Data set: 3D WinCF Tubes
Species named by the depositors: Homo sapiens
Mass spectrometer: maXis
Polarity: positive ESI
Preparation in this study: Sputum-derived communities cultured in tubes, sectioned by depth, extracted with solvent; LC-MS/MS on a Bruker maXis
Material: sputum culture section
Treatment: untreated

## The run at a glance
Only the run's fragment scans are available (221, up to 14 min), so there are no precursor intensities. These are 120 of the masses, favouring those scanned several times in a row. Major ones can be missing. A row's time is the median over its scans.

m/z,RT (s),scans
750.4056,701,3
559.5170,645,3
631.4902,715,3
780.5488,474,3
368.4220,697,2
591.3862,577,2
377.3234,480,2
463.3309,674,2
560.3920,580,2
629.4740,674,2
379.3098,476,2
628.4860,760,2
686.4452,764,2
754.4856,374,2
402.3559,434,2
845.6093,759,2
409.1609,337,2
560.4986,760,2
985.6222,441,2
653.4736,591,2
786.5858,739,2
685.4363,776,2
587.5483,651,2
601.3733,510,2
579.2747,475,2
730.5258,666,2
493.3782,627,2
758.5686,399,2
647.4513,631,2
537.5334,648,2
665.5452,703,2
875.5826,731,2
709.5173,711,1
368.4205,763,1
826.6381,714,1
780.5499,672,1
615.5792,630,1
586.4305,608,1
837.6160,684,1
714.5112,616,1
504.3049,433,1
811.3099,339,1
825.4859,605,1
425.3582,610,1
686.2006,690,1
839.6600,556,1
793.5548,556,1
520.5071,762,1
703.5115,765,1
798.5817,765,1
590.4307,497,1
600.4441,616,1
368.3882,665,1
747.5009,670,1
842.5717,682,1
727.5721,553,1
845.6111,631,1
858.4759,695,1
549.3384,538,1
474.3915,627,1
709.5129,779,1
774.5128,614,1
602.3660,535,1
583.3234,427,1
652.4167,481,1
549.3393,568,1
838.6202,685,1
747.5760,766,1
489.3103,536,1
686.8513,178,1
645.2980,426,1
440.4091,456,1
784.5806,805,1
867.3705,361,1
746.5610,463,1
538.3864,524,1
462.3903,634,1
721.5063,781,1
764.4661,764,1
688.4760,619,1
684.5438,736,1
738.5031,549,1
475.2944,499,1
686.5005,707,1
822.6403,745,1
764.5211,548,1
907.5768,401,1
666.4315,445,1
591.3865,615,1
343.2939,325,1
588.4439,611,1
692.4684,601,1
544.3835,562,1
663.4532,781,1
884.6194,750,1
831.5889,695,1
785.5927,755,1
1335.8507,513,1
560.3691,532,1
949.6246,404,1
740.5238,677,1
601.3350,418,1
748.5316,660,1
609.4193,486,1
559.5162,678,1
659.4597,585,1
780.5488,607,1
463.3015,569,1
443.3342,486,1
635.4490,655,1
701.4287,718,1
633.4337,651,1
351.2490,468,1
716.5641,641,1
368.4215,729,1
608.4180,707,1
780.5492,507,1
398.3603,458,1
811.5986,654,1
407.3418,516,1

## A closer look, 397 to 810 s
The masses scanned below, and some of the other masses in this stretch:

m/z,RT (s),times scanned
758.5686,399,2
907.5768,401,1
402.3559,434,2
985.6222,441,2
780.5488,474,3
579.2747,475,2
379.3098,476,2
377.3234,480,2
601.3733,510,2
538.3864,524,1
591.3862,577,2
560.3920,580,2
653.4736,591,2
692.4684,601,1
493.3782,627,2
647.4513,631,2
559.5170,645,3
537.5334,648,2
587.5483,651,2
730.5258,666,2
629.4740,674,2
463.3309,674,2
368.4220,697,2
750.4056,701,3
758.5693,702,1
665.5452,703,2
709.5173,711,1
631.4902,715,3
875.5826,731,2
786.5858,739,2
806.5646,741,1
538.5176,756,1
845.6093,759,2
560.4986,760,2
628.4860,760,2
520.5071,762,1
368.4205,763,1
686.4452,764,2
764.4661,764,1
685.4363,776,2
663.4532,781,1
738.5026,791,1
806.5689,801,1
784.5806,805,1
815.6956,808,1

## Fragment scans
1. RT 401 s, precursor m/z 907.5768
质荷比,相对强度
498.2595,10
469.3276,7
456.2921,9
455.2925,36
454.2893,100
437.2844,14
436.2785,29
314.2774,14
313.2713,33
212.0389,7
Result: Tentative composition C42H89N2O14P2+. Estimated probability 0.63.
Peak formulas, by exact mass:
- 313.2713 = C19H37O3+

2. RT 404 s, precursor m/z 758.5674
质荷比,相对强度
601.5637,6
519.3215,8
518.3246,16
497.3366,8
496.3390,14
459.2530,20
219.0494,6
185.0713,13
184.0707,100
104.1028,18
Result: Level 3: PC 34:2 | C42H80NO8P | [M+H]+.
Peak formulas, by exact mass:
- 601.5637 = C37H78O3P+ loss of C5H3NO5
- 518.3246 = C26H49NO7P+
- 497.3366 = C28H50O5P+
- 496.3390 = C24H51NO7P+
- 459.2530 = C23H40O7P+

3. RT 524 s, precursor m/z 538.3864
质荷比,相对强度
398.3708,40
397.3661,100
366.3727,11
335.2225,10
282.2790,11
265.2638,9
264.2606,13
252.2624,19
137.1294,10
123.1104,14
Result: Fragments are those of a lysophosphatidylethanolamine. Mass fits LPE 22:0, C27H56NO7P, as [M+H]+. The spectrum gives chain length, not branching or attachment site.
Peak formulas, by exact mass:
- 397.3661 = C25H49O3+ loss of C2H8NO4P
- 366.3727 = C24H48NO+ loss of C3H9O6P
- 282.2790 = C18H36NO+

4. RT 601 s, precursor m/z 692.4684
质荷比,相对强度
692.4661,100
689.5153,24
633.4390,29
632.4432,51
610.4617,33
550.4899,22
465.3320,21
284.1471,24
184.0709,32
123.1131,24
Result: Formula only (level 4): ion C39H67NO7P+; adduct uncertain.
Peak formulas, by exact mass:
- 692.4661 = C39H67NO7P+ (precursor)
- 632.4432 = C37H63NO5P+ loss of C2H4O2

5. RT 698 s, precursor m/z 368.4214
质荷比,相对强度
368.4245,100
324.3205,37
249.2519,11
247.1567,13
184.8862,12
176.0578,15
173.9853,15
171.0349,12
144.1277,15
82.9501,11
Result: Tentative composition C25H54N+. A better scan would help confirm this. Some main peaks are unassigned, so the spectrum may be mixed.

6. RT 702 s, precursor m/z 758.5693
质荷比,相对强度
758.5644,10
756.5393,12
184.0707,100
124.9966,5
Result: PC 34:2, C42H80NO8P, [M+H]+; phosphatidylcholine by its class-specific fragments.

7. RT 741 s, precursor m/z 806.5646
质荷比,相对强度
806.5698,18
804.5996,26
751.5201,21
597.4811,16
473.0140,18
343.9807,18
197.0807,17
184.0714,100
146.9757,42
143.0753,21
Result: Level 3: PC 38:6 | C46H80NO8P | [M+H]+.
Peak formulas, by exact mass:
- 806.5698 = C46H81NO8P+ (precursor)
- 751.5201 = C43H76O8P+ loss of C3H5N
- 197.0807 = C10H13O4+

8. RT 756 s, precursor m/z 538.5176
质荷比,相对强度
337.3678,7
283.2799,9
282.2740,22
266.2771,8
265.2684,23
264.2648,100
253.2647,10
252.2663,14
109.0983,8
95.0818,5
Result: Ion formula C34H68NO3+; adduct and structure open. Some main peaks are unassigned, so the spectrum may be mixed.

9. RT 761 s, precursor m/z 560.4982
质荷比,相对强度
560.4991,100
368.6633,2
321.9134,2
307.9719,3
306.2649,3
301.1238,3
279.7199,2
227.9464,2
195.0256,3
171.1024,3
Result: Ion formula C34H67NNaO3+; adduct and structure open. Another ion of the same compound would help confirm this.

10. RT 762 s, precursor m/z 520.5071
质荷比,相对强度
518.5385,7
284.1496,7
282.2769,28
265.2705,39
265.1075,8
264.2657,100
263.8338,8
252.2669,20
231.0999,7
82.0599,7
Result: Cer 18:1;O2/16:0, C34H67NO3, [M+H-H2O]+; ceramide by its class-specific fragments.
Peak formulas, by exact mass:
- 282.2769 = C18H36NO+
- 264.2657 = C18H34N+
- 252.2669 = C17H34N+

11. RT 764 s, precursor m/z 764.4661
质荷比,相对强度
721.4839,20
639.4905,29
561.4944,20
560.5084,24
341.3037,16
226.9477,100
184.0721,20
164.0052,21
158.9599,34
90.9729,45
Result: No confident match or formula.

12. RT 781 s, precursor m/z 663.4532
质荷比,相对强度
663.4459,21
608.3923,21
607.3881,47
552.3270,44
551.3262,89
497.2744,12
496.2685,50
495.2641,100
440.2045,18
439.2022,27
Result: Formula C42H63O4P, ion [M+H]+. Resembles Tris(2,4-di-tert-butylphenyl)phosphate (CC(C)(C)c1ccc(OP(=O)(Oc2ccc(C(C)(C)C)cc2C(C)(C)C)Oc2ccc(C(C)(C)C)cc2C(C)(C)C)c(C(C)(C)C)c1) but not peak for peak; possibly an isomer. (Organic acids and derivatives > Organic phosphoric acids and derivatives).
Peak formulas, by exact mass:
- 663.4459 = C42H64O4P+ (precursor)
- 607.3881 = C38H56O4P+ loss of C4H8
- 551.3262 = C34H48O4P+ loss of C8H16
- 495.2641 = C30H40O4P+ loss of C12H24
- 439.2022 = C26H32O4P+

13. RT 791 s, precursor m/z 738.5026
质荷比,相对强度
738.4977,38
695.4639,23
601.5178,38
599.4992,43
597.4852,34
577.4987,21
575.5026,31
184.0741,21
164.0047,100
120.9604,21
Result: Tentative composition C39H74NNaO8P+. A better scan would help confirm this. Estimated probability 0.81.
Peak formulas, by exact mass:
- 738.4977 = C39H74NNaO8P+ (precursor)
- 695.4639 = C37H69NaO8P+ loss of C2H5N
- 599.4992 = C37H68NaO4+ loss of C2H6NO4P

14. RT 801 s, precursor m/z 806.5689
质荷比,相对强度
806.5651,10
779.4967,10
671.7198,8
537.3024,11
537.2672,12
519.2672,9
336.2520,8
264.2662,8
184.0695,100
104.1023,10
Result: Tentative composition C44H82NNaO8P+. Another ion of the same compound would help confirm this. Estimated probability 0.82.

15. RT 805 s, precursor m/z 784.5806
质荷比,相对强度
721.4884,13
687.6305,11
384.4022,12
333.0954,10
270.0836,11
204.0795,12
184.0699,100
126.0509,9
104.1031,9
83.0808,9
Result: Tentative composition C44H83NO8P+.

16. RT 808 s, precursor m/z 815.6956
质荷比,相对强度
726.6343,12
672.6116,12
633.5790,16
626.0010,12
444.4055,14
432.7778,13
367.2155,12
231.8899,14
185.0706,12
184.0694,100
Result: Ion formula C47H96N2O6P+; adduct and structure open. A better scan would help confirm this.

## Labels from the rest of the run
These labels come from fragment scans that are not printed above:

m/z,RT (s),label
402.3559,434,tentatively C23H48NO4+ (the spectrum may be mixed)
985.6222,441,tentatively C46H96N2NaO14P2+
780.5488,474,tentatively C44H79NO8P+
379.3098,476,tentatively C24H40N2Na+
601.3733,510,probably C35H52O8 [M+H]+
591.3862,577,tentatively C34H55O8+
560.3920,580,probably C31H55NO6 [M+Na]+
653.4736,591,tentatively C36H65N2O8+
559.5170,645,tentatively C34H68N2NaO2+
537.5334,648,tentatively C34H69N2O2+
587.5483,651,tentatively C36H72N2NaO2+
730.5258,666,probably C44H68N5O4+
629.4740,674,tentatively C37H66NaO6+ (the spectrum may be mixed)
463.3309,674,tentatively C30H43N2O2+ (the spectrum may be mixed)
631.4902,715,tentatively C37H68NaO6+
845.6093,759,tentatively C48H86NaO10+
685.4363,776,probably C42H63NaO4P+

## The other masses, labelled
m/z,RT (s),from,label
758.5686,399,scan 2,"PC 34:2, C42H80NO8P [M+H]+"
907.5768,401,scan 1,tentatively C42H89N2O14P2+
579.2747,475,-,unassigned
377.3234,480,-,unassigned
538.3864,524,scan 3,"LPE 22:0, C27H56NO7P [M+H]+"
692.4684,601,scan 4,C39H67NO7P+
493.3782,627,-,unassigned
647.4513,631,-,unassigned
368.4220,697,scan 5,tentatively C25H54N+ (the spectrum may be mixed)
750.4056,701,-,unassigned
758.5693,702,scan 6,"PC 34:2, C42H80NO8P [M+H]+"
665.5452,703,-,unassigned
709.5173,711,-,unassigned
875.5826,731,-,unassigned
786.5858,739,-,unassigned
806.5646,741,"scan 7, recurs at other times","PC 38:6, C46H80NO8P [M+H]+ (perhaps background, or a peak's tail)"
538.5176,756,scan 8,probably C34H68NO3+ (the spectrum may be mixed)
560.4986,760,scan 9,probably C34H67NNaO3+
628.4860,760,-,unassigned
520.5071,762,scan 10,"Cer 18:1;O2/16:0, C34H67NO3 [M+H-H2O]+"
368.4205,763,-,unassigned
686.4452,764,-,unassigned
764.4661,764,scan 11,unassigned
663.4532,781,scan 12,"tentatively Tris(2,4-di-tert-butylphenyl)phosphate or an isomer, C42H63O4P [M+H]+, usually a lab contaminant"
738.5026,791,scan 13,tentatively C39H74NNaO8P+
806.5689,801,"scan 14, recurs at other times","tentatively C44H82NNaO8P+ (perhaps background, or a peak's tail)"
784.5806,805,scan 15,tentatively C44H83NO8P+
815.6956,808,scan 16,probably C47H96N2O6P+